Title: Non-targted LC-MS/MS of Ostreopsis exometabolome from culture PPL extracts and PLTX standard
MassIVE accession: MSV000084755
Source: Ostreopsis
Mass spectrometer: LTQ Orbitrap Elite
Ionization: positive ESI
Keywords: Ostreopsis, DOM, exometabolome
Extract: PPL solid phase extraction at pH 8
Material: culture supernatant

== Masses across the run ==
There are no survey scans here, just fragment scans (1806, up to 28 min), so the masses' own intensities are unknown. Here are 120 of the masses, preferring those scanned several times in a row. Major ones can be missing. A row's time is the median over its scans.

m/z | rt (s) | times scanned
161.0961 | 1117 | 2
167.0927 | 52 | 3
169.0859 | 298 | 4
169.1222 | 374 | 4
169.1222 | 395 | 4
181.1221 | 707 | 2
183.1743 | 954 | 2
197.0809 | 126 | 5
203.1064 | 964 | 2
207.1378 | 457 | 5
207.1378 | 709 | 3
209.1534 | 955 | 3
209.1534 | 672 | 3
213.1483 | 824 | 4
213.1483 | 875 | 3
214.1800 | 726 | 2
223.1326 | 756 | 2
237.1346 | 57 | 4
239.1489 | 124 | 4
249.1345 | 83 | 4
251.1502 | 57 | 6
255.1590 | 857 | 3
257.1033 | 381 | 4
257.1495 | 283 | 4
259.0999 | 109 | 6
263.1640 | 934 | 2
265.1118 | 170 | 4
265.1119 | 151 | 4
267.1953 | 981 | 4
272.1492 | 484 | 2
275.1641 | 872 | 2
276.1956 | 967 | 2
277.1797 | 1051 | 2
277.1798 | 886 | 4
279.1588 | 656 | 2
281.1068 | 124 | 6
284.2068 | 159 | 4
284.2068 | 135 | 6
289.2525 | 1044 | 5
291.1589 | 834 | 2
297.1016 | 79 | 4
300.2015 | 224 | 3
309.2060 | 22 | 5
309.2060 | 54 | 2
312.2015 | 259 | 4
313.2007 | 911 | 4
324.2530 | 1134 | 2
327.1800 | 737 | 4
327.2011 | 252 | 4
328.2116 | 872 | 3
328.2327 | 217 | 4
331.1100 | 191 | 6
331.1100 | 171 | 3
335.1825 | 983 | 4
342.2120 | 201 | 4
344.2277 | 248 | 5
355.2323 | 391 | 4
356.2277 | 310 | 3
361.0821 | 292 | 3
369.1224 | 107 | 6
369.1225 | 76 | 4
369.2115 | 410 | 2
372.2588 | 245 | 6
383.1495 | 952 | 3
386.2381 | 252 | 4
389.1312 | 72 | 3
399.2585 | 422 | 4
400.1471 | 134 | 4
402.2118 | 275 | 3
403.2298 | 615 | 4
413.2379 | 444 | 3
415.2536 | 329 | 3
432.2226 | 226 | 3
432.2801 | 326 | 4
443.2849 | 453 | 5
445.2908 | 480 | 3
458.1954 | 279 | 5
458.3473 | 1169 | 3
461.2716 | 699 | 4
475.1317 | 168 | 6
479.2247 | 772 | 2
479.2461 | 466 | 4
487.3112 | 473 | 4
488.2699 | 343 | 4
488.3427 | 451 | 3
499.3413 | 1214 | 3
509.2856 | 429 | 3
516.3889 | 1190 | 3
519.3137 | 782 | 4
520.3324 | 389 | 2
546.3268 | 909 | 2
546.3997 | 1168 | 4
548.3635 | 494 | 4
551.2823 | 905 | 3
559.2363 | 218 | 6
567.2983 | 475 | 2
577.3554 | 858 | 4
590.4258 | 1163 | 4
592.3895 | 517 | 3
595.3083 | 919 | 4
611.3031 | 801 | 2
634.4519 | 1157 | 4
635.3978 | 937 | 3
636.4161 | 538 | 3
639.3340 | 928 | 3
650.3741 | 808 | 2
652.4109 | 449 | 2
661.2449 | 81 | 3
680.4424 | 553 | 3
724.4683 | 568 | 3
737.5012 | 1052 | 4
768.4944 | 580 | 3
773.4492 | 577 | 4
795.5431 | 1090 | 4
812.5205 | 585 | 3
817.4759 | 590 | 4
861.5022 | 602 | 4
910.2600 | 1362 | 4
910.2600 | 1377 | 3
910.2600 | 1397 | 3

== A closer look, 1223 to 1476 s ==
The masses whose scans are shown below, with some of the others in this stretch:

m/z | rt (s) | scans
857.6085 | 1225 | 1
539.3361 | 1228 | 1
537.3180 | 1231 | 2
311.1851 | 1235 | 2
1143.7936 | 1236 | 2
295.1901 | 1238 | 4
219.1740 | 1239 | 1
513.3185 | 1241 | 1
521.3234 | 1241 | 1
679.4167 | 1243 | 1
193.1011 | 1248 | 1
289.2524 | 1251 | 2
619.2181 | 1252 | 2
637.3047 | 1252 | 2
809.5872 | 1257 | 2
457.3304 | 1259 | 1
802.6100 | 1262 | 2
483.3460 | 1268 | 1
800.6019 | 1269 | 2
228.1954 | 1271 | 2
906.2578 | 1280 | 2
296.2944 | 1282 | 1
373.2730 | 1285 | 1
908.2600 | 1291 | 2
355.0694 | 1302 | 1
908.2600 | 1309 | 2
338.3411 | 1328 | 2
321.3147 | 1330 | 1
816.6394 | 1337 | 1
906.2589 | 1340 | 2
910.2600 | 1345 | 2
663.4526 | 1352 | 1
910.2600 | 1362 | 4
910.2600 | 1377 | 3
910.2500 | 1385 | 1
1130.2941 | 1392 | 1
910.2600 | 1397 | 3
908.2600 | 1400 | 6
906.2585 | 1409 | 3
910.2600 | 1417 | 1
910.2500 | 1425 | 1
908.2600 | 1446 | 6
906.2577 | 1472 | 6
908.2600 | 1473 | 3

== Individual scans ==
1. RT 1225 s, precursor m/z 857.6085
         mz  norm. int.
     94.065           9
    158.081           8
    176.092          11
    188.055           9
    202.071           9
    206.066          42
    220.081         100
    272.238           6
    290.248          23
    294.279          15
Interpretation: By mass alone: 158.081 C7H12NO3+, 94.065 C6H8N+. No formula scored well. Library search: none.

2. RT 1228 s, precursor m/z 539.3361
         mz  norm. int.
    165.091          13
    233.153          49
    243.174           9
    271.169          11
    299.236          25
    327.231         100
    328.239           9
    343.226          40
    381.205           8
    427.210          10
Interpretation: Tentative composition C33H47O6+. (p = 0.65).
Peaks: 165.091 C10H13O2+; 233.153 C15H21O2+; 243.174 C17H23O+; 271.169 C18H23O2+; 299.236 C21H31O+; 327.231 C22H31O2+; 343.226 C22H31O3+ (C11H16O3 lost); 381.205 C24H29O4+ (C9H18O2 lost); 427.210 C25H31O6+ (C8H16 lost)

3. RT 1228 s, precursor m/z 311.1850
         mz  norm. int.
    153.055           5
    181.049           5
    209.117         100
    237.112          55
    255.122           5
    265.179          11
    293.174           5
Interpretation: Ion C17H27O5+, likely [M+H]+ of C17H26O5; structure open. (p = 0.82).
Peaks: 153.055 C8H9O3+ (C9H18O2 lost); 181.049 C9H9O4+ (C8H18O lost); 209.117 C12H17O3+ (C5H10O2 lost); 237.112 C13H17O4+ (C4H10O lost); 255.122 C13H19O5+ (C4H8 lost); 265.179 C16H25O3+ (CH2O2 lost); 293.174 C17H25O4+ (H2O lost)

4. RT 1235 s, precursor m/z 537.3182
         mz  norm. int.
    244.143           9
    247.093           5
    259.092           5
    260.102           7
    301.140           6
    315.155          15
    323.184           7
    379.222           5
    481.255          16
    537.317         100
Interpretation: Ion C31H46NaO6+, likely [M+Na]+ of C31H46O6; structure open. (p = 0.77).
Peaks: 244.143 C14H21NaO2+•; 247.093 C12H16NaO4+; 260.102 C13H17NaO4+•; 301.140 C16H22NaO4+; 315.155 C17H24NaO4+; 323.184 C18H27O5+; 481.255 C27H38NaO6+ (C4H8 lost); 537.317 precursor

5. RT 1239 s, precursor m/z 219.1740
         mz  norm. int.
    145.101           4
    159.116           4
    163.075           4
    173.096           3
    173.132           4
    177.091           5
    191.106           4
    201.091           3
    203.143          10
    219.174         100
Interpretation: The ion is C15H23O+. (p = 0.99).
Peaks: 145.101 C11H13+ (C4H10O lost); 159.116 C12H15+ (C3H8O lost); 173.132 C13H17+ (C2H6O lost); 203.143 C14H19O+ (CH4 lost); 219.174 precursor

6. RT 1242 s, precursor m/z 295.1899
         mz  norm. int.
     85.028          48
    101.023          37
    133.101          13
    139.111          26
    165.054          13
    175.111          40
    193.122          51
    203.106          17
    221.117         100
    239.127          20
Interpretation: Ion C17H27O4+, likely [M+H]+ of C17H26O4; structure open. (p = 0.87).
Peaks: 85.028 C4H5O2+; 101.023 C4H5O3+ (C13H22O lost); 133.101 C10H13+ (C7H14O4 lost); 139.111 C9H15O+ (C8H12O3 lost); 165.054 C9H9O3+ (C8H18O lost); 175.111 C12H15O+ (C5H12O3 lost); 193.122 C12H17O2+ (C5H10O2 lost); 221.117 C13H17O3+ (C4H10O lost); 239.127 C13H19O4+ (C4H8 lost)

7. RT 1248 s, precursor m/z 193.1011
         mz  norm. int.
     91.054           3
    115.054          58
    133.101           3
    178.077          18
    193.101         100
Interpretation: The ion is C15H13+. (p = 1.00).
Peaks: 91.054 C7H7+ (C8H6 lost); 115.054 C9H7+ (C6H6 lost); 178.077 C14H10+•; 193.101 precursor

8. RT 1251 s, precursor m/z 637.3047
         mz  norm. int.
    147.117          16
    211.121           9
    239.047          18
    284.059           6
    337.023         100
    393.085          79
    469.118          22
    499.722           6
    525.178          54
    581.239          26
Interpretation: [M+H]+ of C33H50O8P2; best candidate, uncertain: CC(C)(C)c1ccc(OP2(=O)OCC3(CO2)COP(=O)(Oc2ccc(C(C)(C)C)cc2C(C)(C)C)OC3)c(C(C)(C)C)c1. (p = 0.63).
Peaks: 147.117 C11H15+; 239.047 C11H12O4P+; 337.023 C11H15O8P2+; 393.085 C15H23O8P2+; 469.118 C21H27O8P2+ (C12H24 lost); 525.178 C25H35O8P2+ (C8H16 lost)
Candidates for C33H50O8P2 [M+H]+, with the chance of each: CC(C)(C)c1ccc(OP2(=O)OCC3(CO2)COP(=O)(Oc2ccc(C(C)(C)C)cc2C(C)(C)C)OC3)c(C(C)(C)C)c1 0.63; none of these 0.37

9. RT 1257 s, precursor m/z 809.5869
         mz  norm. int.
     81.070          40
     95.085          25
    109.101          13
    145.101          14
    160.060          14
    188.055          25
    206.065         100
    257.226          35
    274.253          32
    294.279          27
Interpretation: By mass alone: 160.060 C6H10NO4+, 145.101 C11H13+, 109.101 C8H13+, 95.085 C7H11+, 81.070 C6H9+. No formula scored well. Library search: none.

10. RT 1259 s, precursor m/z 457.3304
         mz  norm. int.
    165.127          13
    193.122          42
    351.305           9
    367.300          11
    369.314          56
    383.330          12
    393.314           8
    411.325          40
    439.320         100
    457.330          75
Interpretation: The ion is best explained as C29H45O4+.
Peaks: 165.127 C11H17O+; 193.122 C12H17O2+; 351.305 C26H39+ (C3H6O4 lost); 367.300 C26H39O+ (C3H6O3 lost); 369.314 C26H41O+ (C3H4O3 lost); 383.330 C27H43O+ (C2H2O3 lost); 393.314 C28H41O+ (CH2O2 + H2O lost); 411.325 C28H43O2+ (CH2O2 lost); 439.320 C29H43O3+ (H2O lost); 457.330 precursor

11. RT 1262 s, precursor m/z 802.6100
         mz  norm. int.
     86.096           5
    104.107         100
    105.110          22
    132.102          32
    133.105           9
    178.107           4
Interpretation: Tentative composition C48H82NO8+.

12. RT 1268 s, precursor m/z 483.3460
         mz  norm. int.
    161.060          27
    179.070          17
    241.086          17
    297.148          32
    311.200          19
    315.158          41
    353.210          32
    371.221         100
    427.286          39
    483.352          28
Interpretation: The ion is C31H47O4+. (p = 0.99).
Peaks: 161.060 C10H9O2+; 179.070 C10H11O3+; 241.086 C15H13O3+; 297.148 C19H21O3+ (C12H26O lost); 311.200 C21H27O2+ (C10H20O2 lost); 315.158 C19H23O4+ (C12H24 lost); 353.210 C23H29O3+ (C8H18O lost); 371.221 C23H31O4+ (C8H16 lost)

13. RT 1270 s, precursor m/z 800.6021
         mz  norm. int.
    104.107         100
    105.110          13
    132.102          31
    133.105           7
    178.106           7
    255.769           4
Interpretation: By mass alone: 132.102 C6H14NO2+, 104.107 C5H14NO+. Often a marker: 104.107 (choline); isomers are possible. No formula scored well. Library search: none.

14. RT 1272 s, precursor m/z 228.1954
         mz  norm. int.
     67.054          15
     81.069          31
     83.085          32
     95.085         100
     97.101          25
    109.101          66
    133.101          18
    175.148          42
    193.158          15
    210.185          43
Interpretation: The ion is C13H26NO2+. (p = 1.00). Class: Fatty Acyls.
Peaks: 67.054 C5H7+ (C8H19NO2 lost); 81.069 C6H9+ (C7H17NO2 lost); 83.085 C6H11+ (C7H15NO2 lost); 95.085 C7H11+ (C6H15NO2 lost); 97.101 C7H13+ (C6H13NO2 lost); 109.101 C8H13+ (C5H13NO2 lost); 133.101 C10H13+; 175.148 C13H19+ (2 H2O + NH3 lost); 193.158 C13H21O+ (H2O + NH3 lost); 210.185 C13H24NO+ (H2O lost)

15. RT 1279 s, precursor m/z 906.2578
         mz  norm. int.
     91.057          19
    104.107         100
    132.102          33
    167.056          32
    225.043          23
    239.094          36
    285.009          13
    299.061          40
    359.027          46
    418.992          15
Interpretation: Reads as siloxane background ion. This scan alone may not settle the call. (p = 0.93)

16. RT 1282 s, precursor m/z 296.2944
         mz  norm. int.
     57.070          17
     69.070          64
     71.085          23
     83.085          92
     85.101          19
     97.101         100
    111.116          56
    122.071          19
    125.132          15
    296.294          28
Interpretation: Ion C19H38NO+, likely [M+H]+ of C19H37NO; structure open. (p = 0.97).
Peaks: 57.070 C4H9+; 69.070 C5H9+; 71.085 C5H11+; 83.085 C6H11+; 85.101 C6H13+; 97.101 C7H13+ (C12H25NO lost); 111.116 C8H15+ (C11H23NO lost); 125.132 C9H17+ (C10H21NO lost); 296.294 precursor

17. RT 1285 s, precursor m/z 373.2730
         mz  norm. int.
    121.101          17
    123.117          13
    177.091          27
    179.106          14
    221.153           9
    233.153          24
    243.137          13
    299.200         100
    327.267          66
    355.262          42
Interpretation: The ion is C24H37O3+. (p = 0.99).
Peaks: 121.101 C9H13+; 123.117 C9H15+; 177.091 C11H13O2+ (C13H24O lost); 179.106 C11H15O2+ (C13H22O lost); 221.153 C14H21O2+ (C10H16O lost); 233.153 C15H21O2+ (C9H16O lost); 243.137 C16H19O2+ (C8H18O lost); 299.200 C20H27O2+ (C4H10O lost); 327.267 C23H35O+ (CH2O2 lost); 355.262 C24H35O2+ (H2O lost)

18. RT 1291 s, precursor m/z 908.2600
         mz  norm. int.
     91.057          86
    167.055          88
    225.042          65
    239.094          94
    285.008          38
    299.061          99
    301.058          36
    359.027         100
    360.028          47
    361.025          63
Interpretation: Reads as siloxane background ion. (p = 0.95)

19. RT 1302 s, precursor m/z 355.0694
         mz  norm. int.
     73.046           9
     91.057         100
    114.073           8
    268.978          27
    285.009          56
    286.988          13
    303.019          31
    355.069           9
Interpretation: Reads as siloxane background ion. (p = 0.95)

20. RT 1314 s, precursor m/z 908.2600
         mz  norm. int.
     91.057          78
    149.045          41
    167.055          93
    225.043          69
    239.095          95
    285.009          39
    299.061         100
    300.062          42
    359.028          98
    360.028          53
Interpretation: Reads as siloxane background ion. (p = 0.95)

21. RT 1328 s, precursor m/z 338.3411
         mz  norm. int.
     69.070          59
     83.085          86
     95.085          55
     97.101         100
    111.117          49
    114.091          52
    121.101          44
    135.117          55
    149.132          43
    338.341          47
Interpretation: FA 22:1 amide, C22H43NO, [M+H]+ (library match). The chain is known only by its carbons and double bonds.
Peaks: 69.070 C5H9+; 83.085 C6H11+; 95.085 C7H11+; 97.101 C7H13+; 111.117 C8H15+; 114.091 C6H12NO+; 121.101 C9H13+; 135.117 C10H15+; 149.132 C11H17+; 338.341 precursor

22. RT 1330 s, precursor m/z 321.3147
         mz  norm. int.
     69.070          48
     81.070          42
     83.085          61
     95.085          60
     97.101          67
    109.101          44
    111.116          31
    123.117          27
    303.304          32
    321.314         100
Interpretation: Comes out with scan 21, and the two masses fit one molecule, C22H43NO, as [M+H]+ there and [M+H-NH3]+ here. So this ion is probably C22H41O+.
Peaks: 69.070 C5H9+; 81.070 C6H9+; 83.085 C6H11+; 95.085 C7H11+; 97.101 C7H13+; 109.101 C8H13+; 111.116 C8H15+; 123.117 C9H15+ (C13H26O lost); 303.304 C22H39+ (H2O lost); 321.314 precursor

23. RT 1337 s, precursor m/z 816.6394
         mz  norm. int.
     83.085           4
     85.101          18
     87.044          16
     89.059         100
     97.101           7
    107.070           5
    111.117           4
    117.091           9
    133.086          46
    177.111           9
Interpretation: Ion C42H90NO13+, likely [M+NH4]+ of C42H86O13; structure open. (p = 0.94).
Peaks: 83.085 C6H11+; 85.101 C6H13+; 87.044 C4H7O2+; 89.059 C4H9O2+; 97.101 C7H13+; 107.070 C4H11O3+; 111.117 C8H15+; 117.091 C6H13O2+; 133.086 C6H13O3+; 177.111 C8H17O4+
Candidates for C42H86O13 [M+NH4]+, with the chance of each: CCCCCCCCCCCCCCCCCCOCCOCCOCCOCCOCCOCCOCCOCCOCCOCCOCCOCCO 0.49; none of these 0.51

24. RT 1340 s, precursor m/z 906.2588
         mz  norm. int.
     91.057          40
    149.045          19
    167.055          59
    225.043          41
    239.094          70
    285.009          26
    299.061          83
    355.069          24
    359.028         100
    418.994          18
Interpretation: Reads as siloxane background ion. (p = 0.95)

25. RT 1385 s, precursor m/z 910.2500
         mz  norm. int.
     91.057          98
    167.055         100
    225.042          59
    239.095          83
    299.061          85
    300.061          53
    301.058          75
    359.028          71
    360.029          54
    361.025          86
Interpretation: No formula scored well. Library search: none.

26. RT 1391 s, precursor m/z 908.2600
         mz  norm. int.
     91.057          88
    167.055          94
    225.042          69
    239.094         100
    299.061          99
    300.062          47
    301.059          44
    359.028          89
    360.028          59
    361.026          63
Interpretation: Reads as siloxane background ion. (p = 0.95)

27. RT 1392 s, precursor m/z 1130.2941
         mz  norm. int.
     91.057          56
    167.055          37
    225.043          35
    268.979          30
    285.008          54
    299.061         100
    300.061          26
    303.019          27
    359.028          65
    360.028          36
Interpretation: Reads as siloxane background ion. (p = 0.95)

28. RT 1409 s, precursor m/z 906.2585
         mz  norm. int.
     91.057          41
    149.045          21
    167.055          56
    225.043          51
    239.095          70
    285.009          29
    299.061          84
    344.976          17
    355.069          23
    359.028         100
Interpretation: Reads as siloxane background ion. (p = 0.95)

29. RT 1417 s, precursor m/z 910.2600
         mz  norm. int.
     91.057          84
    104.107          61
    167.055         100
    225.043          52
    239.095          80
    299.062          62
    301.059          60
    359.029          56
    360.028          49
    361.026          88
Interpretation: By mass alone: 104.107 C5H14NO+. Often a marker: 104.107 (choline); isomers are possible. No formula scored well. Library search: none.

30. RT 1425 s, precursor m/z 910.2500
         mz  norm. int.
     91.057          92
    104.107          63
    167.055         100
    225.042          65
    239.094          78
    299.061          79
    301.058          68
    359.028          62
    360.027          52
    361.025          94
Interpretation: By mass alone: 104.107 C5H14NO+. Often a marker: 104.107 (choline); isomers are possible. No formula scored well. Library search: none.

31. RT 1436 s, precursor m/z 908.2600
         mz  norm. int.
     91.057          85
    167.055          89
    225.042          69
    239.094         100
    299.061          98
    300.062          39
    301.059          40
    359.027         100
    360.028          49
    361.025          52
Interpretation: Reads as siloxane background ion. (p = 0.95)

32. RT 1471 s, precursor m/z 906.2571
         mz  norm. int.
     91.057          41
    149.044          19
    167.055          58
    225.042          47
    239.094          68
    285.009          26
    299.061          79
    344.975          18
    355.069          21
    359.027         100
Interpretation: Reads as siloxane background ion. (p = 0.95)

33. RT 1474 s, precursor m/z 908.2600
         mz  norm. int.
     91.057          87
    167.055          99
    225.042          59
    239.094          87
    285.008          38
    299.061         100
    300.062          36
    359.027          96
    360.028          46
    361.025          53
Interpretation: Reads as siloxane background ion. This scan alone may not settle the call. (p = 0.93)

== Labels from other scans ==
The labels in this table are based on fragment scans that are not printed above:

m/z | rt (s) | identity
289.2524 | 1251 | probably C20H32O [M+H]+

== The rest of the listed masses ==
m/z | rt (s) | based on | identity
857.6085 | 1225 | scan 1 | no label
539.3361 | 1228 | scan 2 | tentatively C33H47O6+
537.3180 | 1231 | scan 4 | probably C31H46O6 [M+Na]+
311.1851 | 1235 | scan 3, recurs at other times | probably C17H26O5 [M+H]+ (perhaps background, or a peak's tail)
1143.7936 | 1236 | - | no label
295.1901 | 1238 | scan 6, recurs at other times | probably C17H26O4 [M+H]+ (perhaps background, or a peak's tail)
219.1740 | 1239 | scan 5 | C15H23O+
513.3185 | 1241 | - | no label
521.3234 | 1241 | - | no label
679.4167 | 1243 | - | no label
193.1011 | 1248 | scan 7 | C15H13+
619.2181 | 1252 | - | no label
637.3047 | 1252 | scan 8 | tentatively CC(C)(C)c1ccc(OP2(=O)OCC3(CO2)COP(=O)(Oc2ccc(C(C)(C)C)cc2C(C)(C)C)OC3)c(C(C)(C)C)c1, C33H50O8P2 [M+H]+, usually a lab contaminant
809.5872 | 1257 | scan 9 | no label
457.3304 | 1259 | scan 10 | C29H45O4+
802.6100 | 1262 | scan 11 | perhaps an isotope peak of C48H82NO8+
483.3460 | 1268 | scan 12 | C31H47O4+
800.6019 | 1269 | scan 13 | no label
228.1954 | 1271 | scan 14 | C13H26NO2+
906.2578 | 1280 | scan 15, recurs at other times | probably a siloxane background ion (perhaps background, or a peak's tail)
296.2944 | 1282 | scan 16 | probably C19H37NO [M+H]+
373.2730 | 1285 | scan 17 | C24H37O3+
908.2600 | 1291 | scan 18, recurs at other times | probably a siloxane background ion (perhaps background, or a peak's tail)
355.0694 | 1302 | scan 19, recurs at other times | probably a siloxane background ion (perhaps background, or a peak's tail)
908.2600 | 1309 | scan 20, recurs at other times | probably a siloxane background ion (perhaps background, or a peak's tail)
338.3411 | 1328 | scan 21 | putatively FA 22:1 amide, C22H43NO [M+H]+, usually a lab contaminant
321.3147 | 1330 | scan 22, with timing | probably [M+H-NH3]+ of the molecule that gives 338.3411 (putatively FA 22:1 amide), usually a lab contaminant
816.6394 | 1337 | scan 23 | probably C42H86O13 [M+NH4]+
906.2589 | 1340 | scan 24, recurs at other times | probably a siloxane background ion (perhaps background, or a peak's tail)
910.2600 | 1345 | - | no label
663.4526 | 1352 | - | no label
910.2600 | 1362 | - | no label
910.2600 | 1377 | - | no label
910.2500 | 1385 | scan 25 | no label
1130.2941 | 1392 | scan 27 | probably a siloxane background ion
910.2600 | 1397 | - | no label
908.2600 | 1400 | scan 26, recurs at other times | probably a siloxane background ion (perhaps background, or a peak's tail)
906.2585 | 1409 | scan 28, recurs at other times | probably a siloxane background ion (perhaps background, or a peak's tail)
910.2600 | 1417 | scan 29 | no label
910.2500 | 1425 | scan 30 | no label
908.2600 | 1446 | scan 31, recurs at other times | probably a siloxane background ion (perhaps background, or a peak's tail)
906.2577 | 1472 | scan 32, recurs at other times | probably a siloxane background ion (perhaps background, or a peak's tail)
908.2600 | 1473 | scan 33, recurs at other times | probably a siloxane background ion (perhaps background, or a peak's tail)

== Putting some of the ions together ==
- At 1328 s, 2 masses probably come from one molecule, putatively FA 22:1 amide (C22H43NO), usually a lab contaminant: 338.3411 [M+H]+ and 321.3147 [M+H-NH3]+.